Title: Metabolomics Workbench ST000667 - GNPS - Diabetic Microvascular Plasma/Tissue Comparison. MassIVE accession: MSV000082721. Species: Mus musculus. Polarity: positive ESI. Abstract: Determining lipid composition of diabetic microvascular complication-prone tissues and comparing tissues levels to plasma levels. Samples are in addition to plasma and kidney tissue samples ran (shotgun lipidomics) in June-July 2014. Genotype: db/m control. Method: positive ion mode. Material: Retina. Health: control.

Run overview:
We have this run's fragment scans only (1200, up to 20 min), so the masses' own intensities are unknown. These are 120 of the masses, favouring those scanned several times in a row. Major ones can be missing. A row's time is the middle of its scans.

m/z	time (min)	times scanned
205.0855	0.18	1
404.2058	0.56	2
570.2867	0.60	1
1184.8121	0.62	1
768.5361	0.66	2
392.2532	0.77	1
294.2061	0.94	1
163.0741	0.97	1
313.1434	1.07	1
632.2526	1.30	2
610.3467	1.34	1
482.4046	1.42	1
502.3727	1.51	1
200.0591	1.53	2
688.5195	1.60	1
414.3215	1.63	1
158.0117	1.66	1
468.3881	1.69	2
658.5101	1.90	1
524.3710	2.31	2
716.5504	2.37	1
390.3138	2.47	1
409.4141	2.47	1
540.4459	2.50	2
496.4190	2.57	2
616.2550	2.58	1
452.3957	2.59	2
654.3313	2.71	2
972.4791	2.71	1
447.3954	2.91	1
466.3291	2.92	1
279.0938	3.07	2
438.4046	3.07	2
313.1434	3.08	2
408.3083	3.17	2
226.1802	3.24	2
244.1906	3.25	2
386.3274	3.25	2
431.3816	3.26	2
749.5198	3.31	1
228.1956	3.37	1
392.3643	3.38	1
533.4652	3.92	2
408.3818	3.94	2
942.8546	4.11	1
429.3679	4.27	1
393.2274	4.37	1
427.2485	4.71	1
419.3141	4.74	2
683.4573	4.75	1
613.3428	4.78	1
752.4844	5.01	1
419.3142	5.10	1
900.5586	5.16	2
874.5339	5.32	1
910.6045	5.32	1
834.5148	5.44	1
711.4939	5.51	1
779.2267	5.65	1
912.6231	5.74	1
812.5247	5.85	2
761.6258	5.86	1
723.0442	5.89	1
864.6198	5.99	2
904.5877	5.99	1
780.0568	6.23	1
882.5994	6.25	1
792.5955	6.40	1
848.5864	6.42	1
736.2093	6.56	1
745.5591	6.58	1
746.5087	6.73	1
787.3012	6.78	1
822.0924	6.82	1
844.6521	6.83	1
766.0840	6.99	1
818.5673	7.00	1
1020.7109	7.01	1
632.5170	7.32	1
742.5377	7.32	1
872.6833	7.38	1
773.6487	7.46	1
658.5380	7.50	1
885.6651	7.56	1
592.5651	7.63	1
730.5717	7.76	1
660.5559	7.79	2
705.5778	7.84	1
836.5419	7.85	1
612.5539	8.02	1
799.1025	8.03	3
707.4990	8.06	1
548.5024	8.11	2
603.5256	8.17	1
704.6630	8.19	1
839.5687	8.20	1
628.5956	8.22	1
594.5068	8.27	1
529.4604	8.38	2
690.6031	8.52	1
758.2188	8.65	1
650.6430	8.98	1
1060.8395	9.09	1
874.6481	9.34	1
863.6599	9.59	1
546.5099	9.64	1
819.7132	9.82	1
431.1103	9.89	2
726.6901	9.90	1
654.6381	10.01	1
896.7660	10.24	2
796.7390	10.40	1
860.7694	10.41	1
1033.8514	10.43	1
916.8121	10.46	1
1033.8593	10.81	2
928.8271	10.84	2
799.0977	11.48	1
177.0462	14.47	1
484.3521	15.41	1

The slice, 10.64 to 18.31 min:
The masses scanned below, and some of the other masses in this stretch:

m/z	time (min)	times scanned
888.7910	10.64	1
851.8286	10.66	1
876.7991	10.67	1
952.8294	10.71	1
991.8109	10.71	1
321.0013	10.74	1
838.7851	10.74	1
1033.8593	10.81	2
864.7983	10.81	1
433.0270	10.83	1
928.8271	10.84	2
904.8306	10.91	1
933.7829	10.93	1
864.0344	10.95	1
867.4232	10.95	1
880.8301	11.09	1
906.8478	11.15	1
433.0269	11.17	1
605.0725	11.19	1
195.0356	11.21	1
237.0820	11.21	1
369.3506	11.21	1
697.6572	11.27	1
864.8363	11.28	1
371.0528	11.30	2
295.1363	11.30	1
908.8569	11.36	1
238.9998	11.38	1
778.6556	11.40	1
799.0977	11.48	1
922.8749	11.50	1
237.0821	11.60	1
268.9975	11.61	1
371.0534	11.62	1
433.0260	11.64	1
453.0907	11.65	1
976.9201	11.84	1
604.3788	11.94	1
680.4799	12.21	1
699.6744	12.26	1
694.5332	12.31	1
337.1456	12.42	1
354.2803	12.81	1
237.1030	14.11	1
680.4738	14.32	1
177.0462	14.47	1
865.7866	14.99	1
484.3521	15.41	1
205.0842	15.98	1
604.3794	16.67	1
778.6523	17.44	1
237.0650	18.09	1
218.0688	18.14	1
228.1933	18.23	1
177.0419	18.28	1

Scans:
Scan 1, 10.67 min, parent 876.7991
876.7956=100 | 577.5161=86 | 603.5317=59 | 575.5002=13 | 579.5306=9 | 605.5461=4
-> Level 3: TG 52:2 | C55H102O6 | [M+NH4]+. Sum composition; the individual chains are not resolved.
Peak formulas, by exact mass: m/z 876.7956 precursor; m/z 603.5317 C39H71O4+; m/z 577.5161 C37H69O4+

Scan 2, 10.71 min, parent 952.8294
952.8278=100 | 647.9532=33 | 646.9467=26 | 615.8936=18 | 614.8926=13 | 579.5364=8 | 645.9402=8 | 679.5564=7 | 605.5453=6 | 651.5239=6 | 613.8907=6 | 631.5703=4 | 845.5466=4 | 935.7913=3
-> Best ion formula, uncertain: C61H110NO6+.

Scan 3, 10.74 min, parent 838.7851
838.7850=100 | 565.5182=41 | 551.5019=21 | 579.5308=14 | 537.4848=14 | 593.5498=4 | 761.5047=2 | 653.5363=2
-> Level 3: TG 49:0 | C52H100O6 | [M+NH4]+.
Peak formulas, by exact mass: m/z 838.7850 precursor; m/z 593.5498 C38H73O4+; m/z 565.5182 C36H69O4+; m/z 551.5019 C35H67O4+

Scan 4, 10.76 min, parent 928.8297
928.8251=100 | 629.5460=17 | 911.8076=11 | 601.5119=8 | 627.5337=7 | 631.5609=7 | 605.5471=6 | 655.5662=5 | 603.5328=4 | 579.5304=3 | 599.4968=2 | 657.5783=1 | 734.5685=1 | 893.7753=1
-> Level 3: TG 56:4 | C59H106O6 | [M+NH4]+. Sum composition; the individual chains are not resolved.
Peak formulas, by exact mass: m/z 928.8251 precursor; m/z 911.8076 C59H107O6+; m/z 657.5783 C43H77O4+; m/z 655.5662 C43H75O4+; m/z 627.5337 C41H71O4+; m/z 603.5328 C39H71O4+

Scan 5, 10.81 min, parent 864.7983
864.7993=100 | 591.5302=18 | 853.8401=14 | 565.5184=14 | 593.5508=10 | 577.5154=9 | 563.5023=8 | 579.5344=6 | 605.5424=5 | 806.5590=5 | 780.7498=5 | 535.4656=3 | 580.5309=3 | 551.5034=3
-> triacylglycerol; TG 51:1; C54H102O6; [M+NH4]+. Sum composition; the individual chains are not resolved.
Peak formulas, by exact mass: m/z 864.7993 precursor; m/z 593.5508 C38H73O4+; m/z 580.5309 C36H70NO4+; m/z 579.5344 C37H71O4+; m/z 565.5184 C36H69O4+; m/z 563.5023 C36H67O4+; m/z 551.5034 C35H67O4+

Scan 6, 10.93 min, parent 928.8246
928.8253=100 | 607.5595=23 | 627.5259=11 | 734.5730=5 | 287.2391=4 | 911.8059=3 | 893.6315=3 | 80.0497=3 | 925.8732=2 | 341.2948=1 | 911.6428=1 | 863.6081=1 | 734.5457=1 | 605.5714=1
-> Low-mass fragments fit 80.0497 C5H6N+. Formula: undetermined. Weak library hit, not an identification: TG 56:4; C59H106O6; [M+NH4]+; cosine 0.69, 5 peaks.

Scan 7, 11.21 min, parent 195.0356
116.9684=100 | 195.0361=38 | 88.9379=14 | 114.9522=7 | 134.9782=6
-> Likely inorganic or metal-containing ion.

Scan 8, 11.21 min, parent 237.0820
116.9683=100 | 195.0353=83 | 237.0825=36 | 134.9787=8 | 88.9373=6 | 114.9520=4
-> Likely inorganic or metal-containing ion.

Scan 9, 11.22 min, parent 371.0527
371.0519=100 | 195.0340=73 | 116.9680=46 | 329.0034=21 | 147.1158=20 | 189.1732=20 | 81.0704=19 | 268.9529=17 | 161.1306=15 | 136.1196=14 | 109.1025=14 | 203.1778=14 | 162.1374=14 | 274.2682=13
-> Likely metal adduct ion. A better scan would help confirm this.

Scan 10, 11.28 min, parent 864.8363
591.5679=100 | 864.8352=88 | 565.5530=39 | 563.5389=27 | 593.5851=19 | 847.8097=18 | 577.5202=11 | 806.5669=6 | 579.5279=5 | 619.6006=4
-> Best ion formula, uncertain: C55H110NO5+. The call may need more than this one scan.

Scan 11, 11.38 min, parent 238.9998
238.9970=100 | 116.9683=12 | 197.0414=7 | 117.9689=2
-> Likely inorganic or metal-containing ion.

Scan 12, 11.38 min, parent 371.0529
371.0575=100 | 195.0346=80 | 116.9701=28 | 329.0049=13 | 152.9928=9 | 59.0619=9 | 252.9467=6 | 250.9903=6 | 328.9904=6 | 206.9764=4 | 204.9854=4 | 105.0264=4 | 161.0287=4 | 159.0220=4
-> Likely metal adduct ion.

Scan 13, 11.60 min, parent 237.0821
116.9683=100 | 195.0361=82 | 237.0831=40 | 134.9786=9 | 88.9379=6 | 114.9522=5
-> Likely inorganic or metal-containing ion.

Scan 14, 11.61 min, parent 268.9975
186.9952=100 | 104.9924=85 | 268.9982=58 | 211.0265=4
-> Reads as salt cluster ion (C6H9O6Na4+).

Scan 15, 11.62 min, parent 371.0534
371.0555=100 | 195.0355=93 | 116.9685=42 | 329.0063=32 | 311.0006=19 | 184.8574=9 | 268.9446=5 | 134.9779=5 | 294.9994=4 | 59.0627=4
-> Likely metal adduct ion.

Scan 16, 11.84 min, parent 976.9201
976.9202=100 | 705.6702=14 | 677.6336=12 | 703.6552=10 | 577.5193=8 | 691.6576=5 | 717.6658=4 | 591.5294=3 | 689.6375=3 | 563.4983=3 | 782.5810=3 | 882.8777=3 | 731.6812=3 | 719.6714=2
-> Level 4: C62H122NO6+.
Peak formulas, by exact mass: m/z 976.9202 precursor; m/z 882.8777 C60H114O3+•; m/z 731.6812 C47H89NO4+•; m/z 717.6658 C46H87NO4+•; m/z 691.6576 C45H87O4+; m/z 577.5193 C37H69O4+

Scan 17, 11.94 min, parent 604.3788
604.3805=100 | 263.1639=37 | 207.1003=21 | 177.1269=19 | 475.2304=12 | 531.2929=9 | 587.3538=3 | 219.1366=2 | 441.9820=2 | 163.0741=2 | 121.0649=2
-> Formula candidates: C29H54N3O10+, score 0.42; C32H55NNaO8+, score 0.15. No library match.

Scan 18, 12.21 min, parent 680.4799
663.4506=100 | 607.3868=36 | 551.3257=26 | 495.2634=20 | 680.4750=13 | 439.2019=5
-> [M+NH4]+ of C42H63O4P; probably Tris(2,4-di-tert-butylphenyl)phosphate, CC(C)(C)c1ccc(OP(=O)(Oc2ccc(C(C)(C)C)cc2C(C)(C)C)Oc2ccc(C(C)(C)C)cc2C(C)(C)C)c(C(C)(C)C)c1 or a near isomer. Class: Organic phosphoric acids and derivatives.
Peak formulas, by exact mass: m/z 680.4750 precursor; m/z 663.4506 C42H64O4P+; m/z 551.3257 C34H48O4P+; m/z 495.2634 C30H40O4P+; m/z 439.2019 C26H32O4P+
Candidates for C42H63O4P [M+NH4]+, with the chance of each: Tris(2,4-di-tert-butylphenyl)phosphate, CC(C)(C)c1ccc(OP(=O)(Oc2ccc(C(C)(C)C)cc2C(C)(C)C)Oc2ccc(C(C)(C)C)cc2C(C)(C)C)c(C(C)(C)C)c1, p=0.36; tris(3,5-ditert-butylphenyl) phosphate, CC(C)(C)c1cc(OP(=O)(Oc2cc(C(C)(C)C)cc(C(C)(C)C)c2)Oc2cc(C(C)(C)C)cc(C(C)(C)C)c2)cc(C(C)(C)C)c1, p=0.04; something else, p=0.60

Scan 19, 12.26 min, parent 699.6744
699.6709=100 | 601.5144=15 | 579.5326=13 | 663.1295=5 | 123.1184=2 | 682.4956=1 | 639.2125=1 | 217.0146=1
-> Likely inorganic or metal-containing ion.

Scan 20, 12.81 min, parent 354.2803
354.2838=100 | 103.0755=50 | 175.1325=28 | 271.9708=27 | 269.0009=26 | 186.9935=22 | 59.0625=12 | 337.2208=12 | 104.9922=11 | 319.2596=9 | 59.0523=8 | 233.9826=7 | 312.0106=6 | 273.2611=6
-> Low-mass fragments fit 103.0755 C5H11O2+. Formula: undetermined. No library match.

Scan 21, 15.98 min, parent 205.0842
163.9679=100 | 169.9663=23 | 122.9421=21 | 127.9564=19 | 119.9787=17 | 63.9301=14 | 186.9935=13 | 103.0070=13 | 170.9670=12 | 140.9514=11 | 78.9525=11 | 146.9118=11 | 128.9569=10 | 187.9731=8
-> Likely inorganic or metal-containing ion.

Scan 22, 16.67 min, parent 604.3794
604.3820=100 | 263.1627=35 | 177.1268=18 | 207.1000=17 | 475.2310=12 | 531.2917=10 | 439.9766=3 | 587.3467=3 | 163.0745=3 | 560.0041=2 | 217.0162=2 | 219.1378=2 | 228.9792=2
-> Formula candidates: C32H55NNaO8+, score 0.17. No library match.

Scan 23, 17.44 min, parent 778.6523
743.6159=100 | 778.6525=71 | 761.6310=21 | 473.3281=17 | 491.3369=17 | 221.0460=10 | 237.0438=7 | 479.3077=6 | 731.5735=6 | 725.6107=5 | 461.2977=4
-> Neutral losses: NH3 to 761.6310, H2O + NH3 to 743.6159. Formula: undetermined. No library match.

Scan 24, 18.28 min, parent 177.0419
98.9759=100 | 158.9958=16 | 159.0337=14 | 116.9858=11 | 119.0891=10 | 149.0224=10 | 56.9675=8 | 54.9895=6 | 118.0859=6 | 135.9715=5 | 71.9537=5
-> Likely metal adduct ion.

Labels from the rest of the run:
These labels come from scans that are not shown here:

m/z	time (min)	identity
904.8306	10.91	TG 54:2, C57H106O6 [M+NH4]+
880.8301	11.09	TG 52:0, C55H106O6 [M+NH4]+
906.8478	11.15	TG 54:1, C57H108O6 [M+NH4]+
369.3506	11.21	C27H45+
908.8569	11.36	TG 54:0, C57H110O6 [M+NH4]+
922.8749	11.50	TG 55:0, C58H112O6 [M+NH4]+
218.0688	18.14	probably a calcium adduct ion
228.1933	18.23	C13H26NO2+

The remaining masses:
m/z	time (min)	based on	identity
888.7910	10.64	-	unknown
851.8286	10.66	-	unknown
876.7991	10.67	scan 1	TG 52:2, C55H102O6 [M+NH4]+
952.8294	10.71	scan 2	tentatively C61H110NO6+
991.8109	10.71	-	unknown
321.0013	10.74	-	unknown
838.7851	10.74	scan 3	TG 49:0, C52H100O6 [M+NH4]+
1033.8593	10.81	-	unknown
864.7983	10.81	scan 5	TG 51:1, C54H102O6 [M+NH4]+
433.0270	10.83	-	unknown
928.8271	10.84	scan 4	TG 56:4, C59H106O6 [M+NH4]+
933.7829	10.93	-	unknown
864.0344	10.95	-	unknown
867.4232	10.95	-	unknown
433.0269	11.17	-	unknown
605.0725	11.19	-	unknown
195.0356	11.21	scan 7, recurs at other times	probably an inorganic or metal-containing ion (perhaps background, or a peak's tail)
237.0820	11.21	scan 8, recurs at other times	probably an inorganic or metal-containing ion (perhaps background, or a peak's tail)
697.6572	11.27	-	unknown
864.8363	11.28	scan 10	tentatively C55H110NO5+
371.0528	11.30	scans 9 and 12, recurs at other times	probably a metal adduct ion (perhaps background, or a peak's tail)
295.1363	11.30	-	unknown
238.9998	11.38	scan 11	probably an inorganic or metal-containing ion
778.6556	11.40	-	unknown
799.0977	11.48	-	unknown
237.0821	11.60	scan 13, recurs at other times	probably an inorganic or metal-containing ion (perhaps background, or a peak's tail)
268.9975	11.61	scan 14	probably a salt cluster ion
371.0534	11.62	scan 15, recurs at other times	probably a metal adduct ion (perhaps background, or a peak's tail)
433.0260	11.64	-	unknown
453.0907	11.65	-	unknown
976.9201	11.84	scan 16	C62H122NO6+
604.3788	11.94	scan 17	unknown
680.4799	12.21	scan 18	likely Tris(2,4-di-tert-butylphenyl)phosphate or an isomer, C42H63O4P [M+NH4]+, usually a lab contaminant
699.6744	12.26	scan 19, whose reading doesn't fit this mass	unknown
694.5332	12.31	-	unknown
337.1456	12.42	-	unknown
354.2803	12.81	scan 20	unknown
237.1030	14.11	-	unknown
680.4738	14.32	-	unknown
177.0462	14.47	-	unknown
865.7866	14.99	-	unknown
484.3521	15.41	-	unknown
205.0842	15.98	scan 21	probably an inorganic or metal-containing ion
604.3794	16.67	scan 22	unknown
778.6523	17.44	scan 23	unknown
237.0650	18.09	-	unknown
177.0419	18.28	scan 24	probably a metal adduct ion